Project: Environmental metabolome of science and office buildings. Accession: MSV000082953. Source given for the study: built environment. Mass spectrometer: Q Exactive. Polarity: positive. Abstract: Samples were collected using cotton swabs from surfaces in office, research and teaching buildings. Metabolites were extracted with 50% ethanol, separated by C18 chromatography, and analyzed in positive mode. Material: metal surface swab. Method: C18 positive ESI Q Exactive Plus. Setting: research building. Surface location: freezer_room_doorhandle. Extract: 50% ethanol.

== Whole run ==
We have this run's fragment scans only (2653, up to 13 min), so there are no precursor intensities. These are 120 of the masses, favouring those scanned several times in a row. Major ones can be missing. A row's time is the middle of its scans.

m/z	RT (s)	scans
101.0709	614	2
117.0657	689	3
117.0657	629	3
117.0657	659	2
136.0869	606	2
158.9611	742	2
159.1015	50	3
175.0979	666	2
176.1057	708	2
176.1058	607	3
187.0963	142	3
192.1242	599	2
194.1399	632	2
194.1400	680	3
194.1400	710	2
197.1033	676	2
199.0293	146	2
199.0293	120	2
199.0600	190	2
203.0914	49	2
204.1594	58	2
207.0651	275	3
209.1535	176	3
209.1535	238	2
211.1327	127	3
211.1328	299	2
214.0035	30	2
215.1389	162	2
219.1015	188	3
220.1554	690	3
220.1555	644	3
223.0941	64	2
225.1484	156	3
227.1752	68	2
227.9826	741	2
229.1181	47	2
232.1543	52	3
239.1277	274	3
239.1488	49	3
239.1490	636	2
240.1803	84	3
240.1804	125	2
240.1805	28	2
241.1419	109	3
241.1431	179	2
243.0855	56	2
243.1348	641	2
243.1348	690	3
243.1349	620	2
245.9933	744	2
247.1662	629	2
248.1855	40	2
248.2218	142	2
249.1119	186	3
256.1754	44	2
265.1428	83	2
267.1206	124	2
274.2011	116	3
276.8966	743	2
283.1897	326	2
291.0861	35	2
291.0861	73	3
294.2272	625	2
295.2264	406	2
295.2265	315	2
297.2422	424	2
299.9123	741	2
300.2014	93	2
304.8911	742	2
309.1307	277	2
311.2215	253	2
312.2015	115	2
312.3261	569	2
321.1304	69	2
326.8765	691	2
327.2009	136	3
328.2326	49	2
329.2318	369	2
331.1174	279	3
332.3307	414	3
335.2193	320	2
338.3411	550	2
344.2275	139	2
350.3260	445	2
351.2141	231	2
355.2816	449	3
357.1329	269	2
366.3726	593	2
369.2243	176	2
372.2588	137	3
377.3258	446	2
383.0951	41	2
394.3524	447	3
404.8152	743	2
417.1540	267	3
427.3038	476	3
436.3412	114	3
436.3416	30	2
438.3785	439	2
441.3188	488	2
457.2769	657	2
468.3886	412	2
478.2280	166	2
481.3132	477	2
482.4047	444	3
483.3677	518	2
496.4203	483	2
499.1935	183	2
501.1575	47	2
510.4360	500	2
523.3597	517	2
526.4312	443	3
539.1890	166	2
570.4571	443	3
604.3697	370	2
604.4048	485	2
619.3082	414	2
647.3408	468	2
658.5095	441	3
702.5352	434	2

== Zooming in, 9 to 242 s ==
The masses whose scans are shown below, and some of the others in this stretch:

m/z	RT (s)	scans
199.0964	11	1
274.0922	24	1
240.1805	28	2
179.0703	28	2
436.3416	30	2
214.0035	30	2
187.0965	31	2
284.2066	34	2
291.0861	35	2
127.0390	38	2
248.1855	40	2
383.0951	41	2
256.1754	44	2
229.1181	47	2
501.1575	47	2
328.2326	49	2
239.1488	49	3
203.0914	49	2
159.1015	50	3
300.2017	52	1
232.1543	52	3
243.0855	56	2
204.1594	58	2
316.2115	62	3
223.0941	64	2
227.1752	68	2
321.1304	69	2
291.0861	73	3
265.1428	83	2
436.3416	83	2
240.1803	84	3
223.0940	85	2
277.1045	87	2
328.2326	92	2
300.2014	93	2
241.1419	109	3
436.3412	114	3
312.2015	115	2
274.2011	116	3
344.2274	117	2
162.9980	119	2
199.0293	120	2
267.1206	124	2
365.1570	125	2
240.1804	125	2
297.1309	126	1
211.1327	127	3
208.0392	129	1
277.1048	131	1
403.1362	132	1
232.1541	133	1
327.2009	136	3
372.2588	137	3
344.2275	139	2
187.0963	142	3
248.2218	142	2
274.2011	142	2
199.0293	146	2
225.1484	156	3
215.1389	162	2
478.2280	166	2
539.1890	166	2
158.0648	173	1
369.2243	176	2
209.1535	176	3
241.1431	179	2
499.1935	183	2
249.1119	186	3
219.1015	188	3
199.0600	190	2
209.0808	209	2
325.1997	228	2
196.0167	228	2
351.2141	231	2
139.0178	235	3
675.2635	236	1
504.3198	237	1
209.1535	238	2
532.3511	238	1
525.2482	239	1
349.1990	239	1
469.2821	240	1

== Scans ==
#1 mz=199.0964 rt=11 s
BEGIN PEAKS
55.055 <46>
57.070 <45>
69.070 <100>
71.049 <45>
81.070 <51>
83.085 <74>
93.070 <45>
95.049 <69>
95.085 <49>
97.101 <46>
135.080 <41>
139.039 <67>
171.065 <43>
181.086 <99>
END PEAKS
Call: Ion C10H15O4+, likely [M+H]+ of C10H14O4; structure open.
Peaks:
m/z 181.086 C10H13O3+ loss of H2O
m/z 171.065 C8H11O4+ loss of C2H4
m/z 139.039 C7H7O3+ loss of C3H8O
m/z 135.080 C9H11O+ loss of CH2O2 + H2O
m/z 97.101 C7H13+
m/z 95.085 C7H11+
m/z 95.049 C6H7O+
m/z 93.070 C7H9+
m/z 83.085 C6H11+
m/z 81.070 C6H9+
m/z 71.049 C4H7O+
m/z 69.070 C5H9+
m/z 57.070 C4H9+
m/z 55.055 C4H7+

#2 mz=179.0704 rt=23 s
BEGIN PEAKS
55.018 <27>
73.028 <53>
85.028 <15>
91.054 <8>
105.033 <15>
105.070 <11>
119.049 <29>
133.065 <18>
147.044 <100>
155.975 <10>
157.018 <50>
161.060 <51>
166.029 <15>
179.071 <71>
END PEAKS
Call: Composition C10H11O3+; not identified further.
Peaks:
m/z 179.071 precursor
m/z 161.060 C10H9O2+ loss of H2O
m/z 147.044 C9H7O2+ loss of CH4O
m/z 133.065 C9H9O+ loss of CH2O2
m/z 119.049 C8H7O+ loss of C2H4O2
m/z 105.070 C8H9+ loss of C2H2O3
m/z 105.033 C7H5O+ loss of C3H6O2
m/z 91.054 C7H7+ loss of C3H4O3
m/z 85.028 C4H5O2+ loss of C6H6O
m/z 73.028 C3H5O2+
m/z 55.018 C3H3O+

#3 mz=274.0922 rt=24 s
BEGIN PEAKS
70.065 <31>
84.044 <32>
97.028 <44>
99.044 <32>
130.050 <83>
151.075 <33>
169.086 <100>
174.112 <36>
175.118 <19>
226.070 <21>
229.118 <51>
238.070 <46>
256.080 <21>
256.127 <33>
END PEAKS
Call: Best ion formula, uncertain: C11H16NO7+.
Peaks:
m/z 238.070 C11H12NO5+ loss of 2 H2O
m/z 226.070 C10H12NO5+ loss of CH4O2
m/z 174.112 C8H16NO3+ loss of C3O4
m/z 169.086 C9H13O3+
m/z 151.075 C9H11O2+
m/z 130.050 C5H8NO3+
m/z 99.044 C5H7O2+
m/z 97.028 C5H5O2+
m/z 84.044 C4H6NO+
m/z 70.065 C4H8N+

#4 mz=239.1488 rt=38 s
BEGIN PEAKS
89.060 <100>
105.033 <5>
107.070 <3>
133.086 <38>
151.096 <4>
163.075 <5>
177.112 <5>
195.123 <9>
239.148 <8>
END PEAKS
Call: Composition C10H23O6+; not identified further. Likely class: Organooxygen compounds. May be an in-source fragment.
Peaks:
m/z 239.148 precursor
m/z 195.123 C8H19O5+ loss of C2H4O
m/z 177.112 C8H17O4+ loss of C2H6O2
m/z 133.086 C6H13O3+
m/z 105.033 C7H5O+
m/z 89.060 C4H9O2+

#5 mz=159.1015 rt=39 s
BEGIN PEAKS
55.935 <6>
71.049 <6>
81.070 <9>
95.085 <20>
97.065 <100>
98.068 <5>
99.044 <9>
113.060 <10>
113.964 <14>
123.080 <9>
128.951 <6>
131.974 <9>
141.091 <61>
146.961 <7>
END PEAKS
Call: Ion C8H15O3+, likely [M+H]+ of C8H14O3; structure open.
Peaks:
m/z 141.091 C8H13O2+ loss of H2O
m/z 123.080 C8H11O+ loss of 2 H2O
m/z 113.060 C6H9O2+ loss of C2H6O
m/z 99.044 C5H7O2+ loss of C3H8O
m/z 97.065 C6H9O+ loss of C2H6O2
m/z 95.085 C7H11+ loss of CH2O2 + H2O
m/z 81.070 C6H9+ loss of C2H6O3
m/z 71.049 C4H7O+ loss of C4H8O2

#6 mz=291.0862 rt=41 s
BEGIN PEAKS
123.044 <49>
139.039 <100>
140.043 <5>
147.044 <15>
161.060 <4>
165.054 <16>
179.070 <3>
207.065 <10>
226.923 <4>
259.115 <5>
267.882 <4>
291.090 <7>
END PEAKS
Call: C15H14O6, seen as [M+H]+. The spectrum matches epicatechin, Oc1cc(O)c2c(c1)OC(c1ccc(O)c(O)c1)C(O)C2 (MSI level 2). Ambiguous: 3`,4,4`,5,7-Pentahydroxyflavan (Oc1cc(O)c2c(c1)OC(c1ccc(O)c(O)c1)CC2O) fits too.
Peaks:
m/z 207.065 C11H11O4+ loss of C4H4O2
m/z 179.070 C10H11O3+
m/z 165.054 C9H9O3+
m/z 161.060 C10H9O2+
m/z 147.044 C9H7O2+
m/z 139.039 C7H7O3+
m/z 123.044 C7H7O2+

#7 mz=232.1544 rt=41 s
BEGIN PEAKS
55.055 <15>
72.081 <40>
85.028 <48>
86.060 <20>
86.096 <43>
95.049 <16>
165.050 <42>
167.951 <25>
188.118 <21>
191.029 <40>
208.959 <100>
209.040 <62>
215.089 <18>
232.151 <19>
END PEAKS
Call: acylcarnitine; CAR 4:0; C11H21NO4; [M+H]+. The spectrum gives chain length, not branching or attachment site.
Peaks:
m/z 95.049 C6H7O+
m/z 86.096 C5H12N+
m/z 86.060 C4H8NO+
m/z 85.028 C4H5O2+
m/z 72.081 C4H10N+
m/z 55.055 C4H7+

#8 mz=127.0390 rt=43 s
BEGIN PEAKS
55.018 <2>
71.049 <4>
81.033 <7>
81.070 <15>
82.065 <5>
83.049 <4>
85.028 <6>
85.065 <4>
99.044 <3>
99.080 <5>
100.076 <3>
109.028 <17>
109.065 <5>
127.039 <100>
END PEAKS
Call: Composition C6H7O3+; not identified further.
Peaks:
m/z 127.039 precursor
m/z 109.028 C6H5O2+ loss of H2O
m/z 99.044 C5H7O2+ loss of CO
m/z 85.028 C4H5O2+ loss of C2H2O
m/z 83.049 C5H7O+ loss of CO2
m/z 81.033 C5H5O+ loss of CH2O2
m/z 71.049 C4H7O+ loss of C2O2
m/z 55.018 C3H3O+ loss of C3H4O2

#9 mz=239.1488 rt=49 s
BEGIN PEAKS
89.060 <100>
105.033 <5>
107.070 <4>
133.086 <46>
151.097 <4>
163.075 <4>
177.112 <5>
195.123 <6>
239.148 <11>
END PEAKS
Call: Composition C10H23O6+; not identified further. Likely class: Organooxygen compounds. May be an in-source fragment.
Peaks:
m/z 239.148 precursor
m/z 195.123 C8H19O5+ loss of C2H4O
m/z 177.112 C8H17O4+ loss of C2H6O2
m/z 151.097 C6H15O4+ loss of C4H8O2
m/z 133.086 C6H13O3+
m/z 105.033 C7H5O+
m/z 89.060 C4H9O2+

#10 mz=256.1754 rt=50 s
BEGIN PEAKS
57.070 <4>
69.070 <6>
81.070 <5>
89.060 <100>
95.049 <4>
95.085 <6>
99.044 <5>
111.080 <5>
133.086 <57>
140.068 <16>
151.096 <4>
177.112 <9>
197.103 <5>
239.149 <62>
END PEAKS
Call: [M+NH4]+ of C10H22O6, probably pentaethylene glycol, OCCOCCOCCOCCOCCO. Likely class: Organooxygen compounds.
Peaks:
m/z 239.149 C10H23O6+ loss of NH3
m/z 177.112 C8H17O4+
m/z 151.096 C6H15O4+
m/z 133.086 C6H13O3+
m/z 111.080 C7H11O+
m/z 99.044 C5H7O2+
m/z 95.085 C7H11+
m/z 89.060 C4H9O2+
m/z 81.070 C6H9+
m/z 69.070 C5H9+
m/z 57.070 C4H9+
Possible structures for C10H22O6 [M+NH4]+ (probability):
pentaethylene glycol, OCCOCCOCCOCCOCCO 80%
something else 20%

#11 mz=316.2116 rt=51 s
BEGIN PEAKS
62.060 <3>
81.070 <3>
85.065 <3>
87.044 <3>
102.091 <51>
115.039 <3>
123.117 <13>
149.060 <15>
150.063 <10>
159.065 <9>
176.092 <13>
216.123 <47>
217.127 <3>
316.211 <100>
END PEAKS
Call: Ion C16H30NO5+, likely [M+H]+ of C16H29NO5; structure open.
Peaks:
m/z 316.211 precursor
m/z 216.123 C10H18NO4+
m/z 176.092 C7H14NO4+
m/z 159.065 C7H11O4+
m/z 149.060 C9H9O2+
m/z 123.117 C9H15+
m/z 115.039 C5H7O3+
m/z 102.091 C5H12NO+
m/z 87.044 C4H7O2+
m/z 85.065 C5H9O+
m/z 81.070 C6H9+
m/z 62.060 C2H8NO+
Possible structures for C16H29NO5 [M+H]+ (probability):
COC(=O)CCC(=O)OCCN1C(C)(C)CC(O)CC1(C)C 44%
C=C(CC(=O)OC)OOCCN1C(C)(C)CC(O)CC1(C)C 22%
COC(=O)CCC(=O)OCCN1C(C)(C)CCC(O)C1(C)C 6%
something else 28%

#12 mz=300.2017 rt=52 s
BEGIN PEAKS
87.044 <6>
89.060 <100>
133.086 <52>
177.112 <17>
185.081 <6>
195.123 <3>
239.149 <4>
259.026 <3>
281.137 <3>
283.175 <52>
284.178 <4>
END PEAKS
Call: [M+NH4]+ of C12H26O7: Hexaethylene glycol, OCCOCCOCCOCCOCCOCCO. Likely class: Organooxygen compounds.
Peaks:
m/z 283.175 C12H27O7+ loss of NH3
m/z 239.149 C10H23O6+ loss of C2H7NO
m/z 133.086 C6H13O3+
m/z 89.060 C4H9O2+
m/z 87.044 C4H7O2+
Possible structures for C12H26O7 [M+NH4]+ (probability):
Hexaethylene glycol, OCCOCCOCCOCCOCCOCCO 93%
something else 7%

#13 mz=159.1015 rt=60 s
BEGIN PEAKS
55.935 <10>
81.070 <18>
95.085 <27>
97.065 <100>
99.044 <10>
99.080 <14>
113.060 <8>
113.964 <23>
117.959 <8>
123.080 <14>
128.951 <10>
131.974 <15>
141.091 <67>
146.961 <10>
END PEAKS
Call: Ion C8H15O3+, likely [M+H]+ of C8H14O3; structure open.
Peaks:
m/z 141.091 C8H13O2+ loss of H2O
m/z 123.080 C8H11O+ loss of 2 H2O
m/z 113.060 C6H9O2+ loss of C2H6O
m/z 99.080 C6H11O+ loss of C2H4O2
m/z 99.044 C5H7O2+ loss of C3H8O
m/z 97.065 C6H9O+ loss of C2H6O2
m/z 95.085 C7H11+ loss of CH2O2 + H2O
m/z 81.070 C6H9+ loss of C2H6O3

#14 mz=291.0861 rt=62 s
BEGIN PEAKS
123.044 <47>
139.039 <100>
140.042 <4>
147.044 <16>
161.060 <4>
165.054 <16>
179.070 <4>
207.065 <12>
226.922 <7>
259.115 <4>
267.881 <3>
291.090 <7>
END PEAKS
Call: [M+H]+, C15H14O6, c1(C2Oc3cc(O)cc(O)c3CC2O)ccc(O)c(O)c1, epicatechin [level 2] Alternative with the same formula: 3`,4,4`,5,7-Pentahydroxyflavan (Oc1cc(O)c2c(c1)OC(c1ccc(O)c(O)c1)CC2O).
Peaks:
m/z 291.090 precursor
m/z 207.065 C11H11O4+ loss of C4H4O2
m/z 179.070 C10H11O3+
m/z 165.054 C9H9O3+
m/z 161.060 C10H9O2+
m/z 147.044 C9H7O2+
m/z 139.039 C7H7O3+
m/z 123.044 C7H7O2+

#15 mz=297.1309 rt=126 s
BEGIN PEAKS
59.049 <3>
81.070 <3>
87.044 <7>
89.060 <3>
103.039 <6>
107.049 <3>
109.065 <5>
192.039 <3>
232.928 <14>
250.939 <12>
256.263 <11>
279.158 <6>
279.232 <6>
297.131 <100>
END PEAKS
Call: Best ion formula, uncertain: C13H22NaO6+. This scan alone may not settle the call.
Peaks:
m/z 297.131 precursor
m/z 109.065 C7H9O+
m/z 107.049 C7H7O+
m/z 103.039 C4H7O3+
m/z 89.060 C4H9O2+
m/z 87.044 C4H7O2+
m/z 81.070 C6H9+
m/z 59.049 C3H7O+

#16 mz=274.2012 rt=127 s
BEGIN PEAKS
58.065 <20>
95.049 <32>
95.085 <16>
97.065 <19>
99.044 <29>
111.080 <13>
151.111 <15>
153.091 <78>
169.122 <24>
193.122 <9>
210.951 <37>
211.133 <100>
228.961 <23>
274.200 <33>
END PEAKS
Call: Best ion formula, uncertain: C14H28NO4+.
Peaks:
m/z 274.200 precursor
m/z 211.133 C12H19O3+
m/z 193.122 C12H17O2+
m/z 169.122 C10H17O2+
m/z 111.080 C7H11O+
m/z 99.044 C5H7O2+
m/z 97.065 C6H9O+
m/z 95.085 C7H11+
m/z 95.049 C6H7O+

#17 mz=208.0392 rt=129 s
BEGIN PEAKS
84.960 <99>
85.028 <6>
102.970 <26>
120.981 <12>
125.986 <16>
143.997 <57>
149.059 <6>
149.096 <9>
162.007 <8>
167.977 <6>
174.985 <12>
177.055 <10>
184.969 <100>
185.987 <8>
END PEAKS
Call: Small ions: 85.028 C4H5O2+. Formula: undetermined. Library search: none.

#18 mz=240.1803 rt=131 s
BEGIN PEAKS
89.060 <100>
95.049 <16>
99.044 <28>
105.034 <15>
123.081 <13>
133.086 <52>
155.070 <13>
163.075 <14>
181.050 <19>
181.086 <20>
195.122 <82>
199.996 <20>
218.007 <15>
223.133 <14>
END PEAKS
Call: Ion C10H26NO5+, likely [M+NH4]+ of C10H22O5; structure open. This scan alone may not settle the call.
Peaks:
m/z 195.122 C8H19O5+ loss of C2H7N
m/z 123.081 C8H11O+
m/z 99.044 C5H7O2+
m/z 95.049 C6H7O+
m/z 89.060 C4H9O2+
Possible structures for C10H22O5 [M+NH4]+ (probability):
3,6,9,12-Tetraoxatetradecan-1-ol, CCOCCOCCOCCOCCO 26%
something else 74%

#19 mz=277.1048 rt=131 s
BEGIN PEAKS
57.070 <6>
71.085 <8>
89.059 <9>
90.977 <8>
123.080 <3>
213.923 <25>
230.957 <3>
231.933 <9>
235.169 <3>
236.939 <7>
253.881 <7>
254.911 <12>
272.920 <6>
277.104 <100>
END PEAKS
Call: Best ion formula, uncertain: C10H22KO6+. Another ion of the same compound would help confirm this.

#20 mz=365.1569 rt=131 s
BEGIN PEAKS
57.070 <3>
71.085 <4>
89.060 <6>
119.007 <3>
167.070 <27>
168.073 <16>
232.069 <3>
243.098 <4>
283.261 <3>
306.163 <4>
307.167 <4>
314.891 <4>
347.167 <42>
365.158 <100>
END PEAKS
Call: Composition C14H30KO8+; not identified further. Another ion of the same compound would help confirm this.

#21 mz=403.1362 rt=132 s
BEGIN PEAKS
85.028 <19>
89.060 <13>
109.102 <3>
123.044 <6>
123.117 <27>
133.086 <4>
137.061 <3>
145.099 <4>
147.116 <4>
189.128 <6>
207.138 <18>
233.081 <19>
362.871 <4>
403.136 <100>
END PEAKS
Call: Best ion formula, uncertain: C19H24NaO8+. This scan alone may not settle the call.
Peaks:
m/z 403.136 precursor
m/z 233.081 C13H13O4+
m/z 207.138 C13H19O2+
m/z 189.128 C13H17O+
m/z 147.116 C11H15+
m/z 133.086 C6H13O3+
m/z 123.117 C9H15+
m/z 123.044 C7H7O2+
m/z 109.102 C8H13+
m/z 89.060 C4H9O2+
m/z 85.028 C4H5O2+

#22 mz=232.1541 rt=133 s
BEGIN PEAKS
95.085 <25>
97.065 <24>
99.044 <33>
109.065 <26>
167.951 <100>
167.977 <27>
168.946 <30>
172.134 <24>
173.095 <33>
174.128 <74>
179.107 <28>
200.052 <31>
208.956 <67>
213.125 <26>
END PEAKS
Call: Best ion formula, uncertain: C11H22NO4+.

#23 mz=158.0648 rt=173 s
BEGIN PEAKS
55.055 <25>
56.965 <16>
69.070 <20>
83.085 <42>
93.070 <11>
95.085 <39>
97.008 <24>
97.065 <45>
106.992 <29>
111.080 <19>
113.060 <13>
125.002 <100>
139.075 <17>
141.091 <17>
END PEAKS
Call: Small ions: 111.080 C7H11O+, 97.065 C6H9O+, 95.085 C7H11+, 93.070 C7H9+, 83.085 C6H11+, 69.070 C5H9+, 55.055 C4H7+. Formula: undetermined. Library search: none.

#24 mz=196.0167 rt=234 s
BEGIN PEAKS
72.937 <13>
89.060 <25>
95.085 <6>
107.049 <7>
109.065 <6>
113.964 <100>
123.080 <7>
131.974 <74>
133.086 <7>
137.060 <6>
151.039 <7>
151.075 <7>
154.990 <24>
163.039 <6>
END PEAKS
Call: Reads as iron adduct ion (FeC6H10N3O+).

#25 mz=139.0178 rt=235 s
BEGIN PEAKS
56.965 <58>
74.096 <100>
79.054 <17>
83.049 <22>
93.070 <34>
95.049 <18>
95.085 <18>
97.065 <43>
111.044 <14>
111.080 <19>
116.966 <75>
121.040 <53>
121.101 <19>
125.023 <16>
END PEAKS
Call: Formula: undetermined. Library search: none.

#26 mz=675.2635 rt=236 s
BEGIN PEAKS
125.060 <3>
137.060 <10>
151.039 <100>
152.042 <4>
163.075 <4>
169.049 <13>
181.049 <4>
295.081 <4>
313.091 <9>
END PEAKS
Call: Tentatively COc1cc(CC(CO)C(CO)Cc2ccc(OC3OC(COC(=O)c4ccc(O)c(OC)c4)C(O)C(O)C3O)c(OC)c2)ccc1O or a related isomer (C34H42O14, [M+H]+). Likely class: Lignan glycosides.
Peaks:
m/z 313.091 C14H17O8+
m/z 181.049 C9H9O4+
m/z 169.049 C8H9O4+
m/z 151.039 C8H7O3+
m/z 137.060 C8H9O2+
Possible structures for C34H42O14 [M+H]+ (probability):
COc1cc(CC(CO)C(CO)Cc2ccc(OC3OC(COC(=O)c4ccc(O)c(OC)c4)C(O)C(O)C3O)c(OC)c2)ccc1O 41%
something else 59%

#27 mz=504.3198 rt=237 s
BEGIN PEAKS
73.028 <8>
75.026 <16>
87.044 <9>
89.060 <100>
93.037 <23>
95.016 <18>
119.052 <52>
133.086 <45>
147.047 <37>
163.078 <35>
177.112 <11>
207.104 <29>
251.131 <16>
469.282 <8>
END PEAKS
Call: Small ions: 133.086 C6H13O3+, 89.060 C4H9O2+, 87.044 C4H7O2+, 73.028 C3H5O2+. Commonly read as 133.086 (polyethylene glycol unit), 89.060 (polyethylene glycol unit), though other structures fit. Formula: undetermined. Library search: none.

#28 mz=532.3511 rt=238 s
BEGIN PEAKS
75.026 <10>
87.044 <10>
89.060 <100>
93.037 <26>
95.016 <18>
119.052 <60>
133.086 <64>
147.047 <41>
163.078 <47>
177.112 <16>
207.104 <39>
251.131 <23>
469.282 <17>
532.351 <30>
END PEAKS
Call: Best ion formula, uncertain: C24H54NO9S+. The call may need more than this one scan.
Peaks:
m/z 532.351 precursor
m/z 469.282 C22H45O8S+
m/z 251.131 C11H23O4S+
m/z 207.104 C9H19O3S+
m/z 177.112 C8H17O4+
m/z 163.078 C7H15O2S+
m/z 147.047 C6H11O2S+
m/z 133.086 C6H13O3+
m/z 119.052 C5H11OS+
m/z 95.016 C2H7O2S+
m/z 93.037 C3H9OS+
m/z 89.060 C4H9O2+
m/z 87.044 C4H7O2+
m/z 75.026 C3H7S+

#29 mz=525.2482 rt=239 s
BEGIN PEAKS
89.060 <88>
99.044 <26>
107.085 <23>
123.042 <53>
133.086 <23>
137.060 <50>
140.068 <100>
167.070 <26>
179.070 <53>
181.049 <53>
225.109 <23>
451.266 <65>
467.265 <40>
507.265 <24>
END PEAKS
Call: Small ions: 137.060 C8H9O2+, 133.086 C6H13O3+, 107.085 C8H11+, 99.044 C5H7O2+, 89.060 C4H9O2+. Commonly read as 133.086 (polyethylene glycol unit), 89.060 (polyethylene glycol unit), though other structures fit. Formula: undetermined. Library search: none.

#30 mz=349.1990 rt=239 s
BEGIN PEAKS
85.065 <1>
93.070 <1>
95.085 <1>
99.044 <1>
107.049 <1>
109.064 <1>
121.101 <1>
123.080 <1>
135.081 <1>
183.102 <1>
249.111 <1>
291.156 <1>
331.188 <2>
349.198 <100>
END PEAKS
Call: Best ion formula, uncertain: C18H30NaO5+. This scan alone may not settle the call.
Peaks:
m/z 349.198 precursor
m/z 331.188 C18H28NaO4+ loss of H2O
m/z 291.156 C15H24NaO4+ loss of C3H6O
m/z 183.102 C10H15O3+
m/z 135.081 C9H11O+
m/z 123.080 C8H11O+
m/z 121.101 C9H13+
m/z 109.064 C7H9O+
m/z 107.049 C7H7O+
m/z 99.044 C5H7O2+
m/z 95.085 C7H11+
m/z 93.070 C7H9+
m/z 85.065 C5H9O+

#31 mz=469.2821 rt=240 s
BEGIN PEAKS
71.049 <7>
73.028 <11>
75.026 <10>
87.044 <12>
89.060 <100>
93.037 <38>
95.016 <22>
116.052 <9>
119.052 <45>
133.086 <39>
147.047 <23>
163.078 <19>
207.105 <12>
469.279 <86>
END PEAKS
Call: Small ions: 133.086 C6H13O3+, 89.060 C4H9O2+, 87.044 C4H7O2+, 73.028 C3H5O2+, 71.049 C4H7O+. Commonly read as 133.086 (polyethylene glycol unit), 89.060 (polyethylene glycol unit), though other structures fit. Candidate ion formulas, none certain: C22H45O8S+ 0.14. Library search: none.

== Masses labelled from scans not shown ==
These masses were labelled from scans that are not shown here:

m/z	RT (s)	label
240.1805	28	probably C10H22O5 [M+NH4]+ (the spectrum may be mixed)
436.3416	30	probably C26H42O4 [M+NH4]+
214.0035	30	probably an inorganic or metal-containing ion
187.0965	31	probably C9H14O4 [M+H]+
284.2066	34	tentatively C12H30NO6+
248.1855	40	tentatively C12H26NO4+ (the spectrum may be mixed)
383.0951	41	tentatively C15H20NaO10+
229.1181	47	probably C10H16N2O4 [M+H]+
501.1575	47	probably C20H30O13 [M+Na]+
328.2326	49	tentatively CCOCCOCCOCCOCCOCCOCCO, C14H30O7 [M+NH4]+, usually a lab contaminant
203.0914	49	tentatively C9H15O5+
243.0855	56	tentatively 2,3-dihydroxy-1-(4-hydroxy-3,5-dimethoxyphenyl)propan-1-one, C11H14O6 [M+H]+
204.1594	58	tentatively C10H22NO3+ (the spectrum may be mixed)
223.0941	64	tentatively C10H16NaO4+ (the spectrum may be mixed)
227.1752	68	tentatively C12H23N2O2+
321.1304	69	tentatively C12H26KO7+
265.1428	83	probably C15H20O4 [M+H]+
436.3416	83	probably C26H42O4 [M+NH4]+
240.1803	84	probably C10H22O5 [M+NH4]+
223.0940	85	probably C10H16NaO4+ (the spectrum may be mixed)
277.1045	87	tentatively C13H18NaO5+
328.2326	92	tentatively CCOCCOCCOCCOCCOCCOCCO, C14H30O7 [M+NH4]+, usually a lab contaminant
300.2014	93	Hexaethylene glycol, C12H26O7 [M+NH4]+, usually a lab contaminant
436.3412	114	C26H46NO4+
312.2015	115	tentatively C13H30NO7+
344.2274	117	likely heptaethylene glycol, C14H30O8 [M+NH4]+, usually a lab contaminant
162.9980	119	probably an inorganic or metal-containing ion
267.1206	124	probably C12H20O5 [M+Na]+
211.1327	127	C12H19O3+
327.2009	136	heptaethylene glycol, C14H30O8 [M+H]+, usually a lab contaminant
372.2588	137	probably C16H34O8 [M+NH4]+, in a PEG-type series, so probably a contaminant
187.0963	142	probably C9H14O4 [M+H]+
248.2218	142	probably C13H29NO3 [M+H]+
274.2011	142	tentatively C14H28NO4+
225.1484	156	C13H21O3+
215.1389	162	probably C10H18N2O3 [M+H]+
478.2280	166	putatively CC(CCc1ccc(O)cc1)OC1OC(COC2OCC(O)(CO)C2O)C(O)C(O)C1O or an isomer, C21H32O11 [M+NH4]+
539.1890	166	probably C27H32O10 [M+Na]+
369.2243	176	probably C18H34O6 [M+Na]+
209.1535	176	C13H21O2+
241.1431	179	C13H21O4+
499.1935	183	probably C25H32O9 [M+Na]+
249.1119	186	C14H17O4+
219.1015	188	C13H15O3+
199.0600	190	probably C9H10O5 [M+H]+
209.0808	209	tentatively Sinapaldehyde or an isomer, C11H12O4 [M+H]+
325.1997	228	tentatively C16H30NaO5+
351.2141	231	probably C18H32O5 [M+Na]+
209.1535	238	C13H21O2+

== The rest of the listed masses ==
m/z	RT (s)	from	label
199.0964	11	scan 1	probably C10H14O4 [M+H]+
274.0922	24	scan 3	tentatively C11H16NO7+
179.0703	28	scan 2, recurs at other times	C10H11O3+ (perhaps background, or a peak's tail)
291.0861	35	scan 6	putatively epicatechin or an isomer, C15H14O6 [M+H]+
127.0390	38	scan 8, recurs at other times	C6H7O3+ (perhaps background, or a peak's tail)
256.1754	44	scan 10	likely pentaethylene glycol, C10H22O6 [M+NH4]+, usually a lab contaminant
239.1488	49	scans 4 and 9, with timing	probably [M+H]+ of the molecule that gives 256.1754 (likely pentaethylene glycol), usually a lab contaminant
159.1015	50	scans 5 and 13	probably C8H14O3 [M+H]+
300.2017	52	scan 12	Hexaethylene glycol, C12H26O7 [M+NH4]+, usually a lab contaminant
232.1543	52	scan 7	CAR 4:0, C11H21NO4 [M+H]+
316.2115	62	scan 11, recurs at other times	probably C16H29NO5 [M+H]+ (perhaps background, or a peak's tail)
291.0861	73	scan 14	putatively epicatechin or an isomer, C15H14O6 [M+H]+
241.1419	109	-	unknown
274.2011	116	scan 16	tentatively C14H28NO4+
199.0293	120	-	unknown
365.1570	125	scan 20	probably C14H30KO8+
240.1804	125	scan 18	probably C10H22O5 [M+NH4]+
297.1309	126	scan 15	tentatively C13H22NaO6+
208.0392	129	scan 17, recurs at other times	unknown (perhaps background, or a peak's tail)
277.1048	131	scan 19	tentatively C10H22KO6+
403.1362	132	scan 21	tentatively C19H24NaO8+
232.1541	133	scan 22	tentatively C11H22NO4+
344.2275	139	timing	probably [M+NH4]+ of the molecule that gives 327.2009 (heptaethylene glycol), usually a lab contaminant
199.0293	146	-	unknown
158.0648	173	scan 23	unknown
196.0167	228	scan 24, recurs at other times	probably an iron adduct ion (perhaps background, or a peak's tail)
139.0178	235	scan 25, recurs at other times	unknown (perhaps background, or a peak's tail)
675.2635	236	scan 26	tentatively COc1cc(CC(CO)C(CO)Cc2ccc(OC3OC(COC(=O)c4ccc(O)c(OC)c4)C(O)C(O)C3O)c(OC)c2)ccc1O or an isomer, C34H42O14 [M+H]+
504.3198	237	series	likely a PEG-type polymer or detergent, one of a series with steps of C2H4O
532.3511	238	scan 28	tentatively C24H54NO9S+, in a PEG-type series, so probably a contaminant
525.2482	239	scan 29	unknown
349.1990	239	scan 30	tentatively C18H30NaO5+
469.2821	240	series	likely a PEG-type polymer or detergent, one of a series with steps of C2H4O

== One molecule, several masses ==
- At 44 s, 2 masses probably come from one molecule, likely pentaethylene glycol (C10H22O6), usually a lab contaminant: 256.1754 [M+NH4]+ and 239.1488 [M+H]+.
- At 136 s, 2 masses probably come from one molecule, heptaethylene glycol (C14H30O8), usually a lab contaminant: 327.2009 [M+H]+ and 344.2275 [M+NH4]+.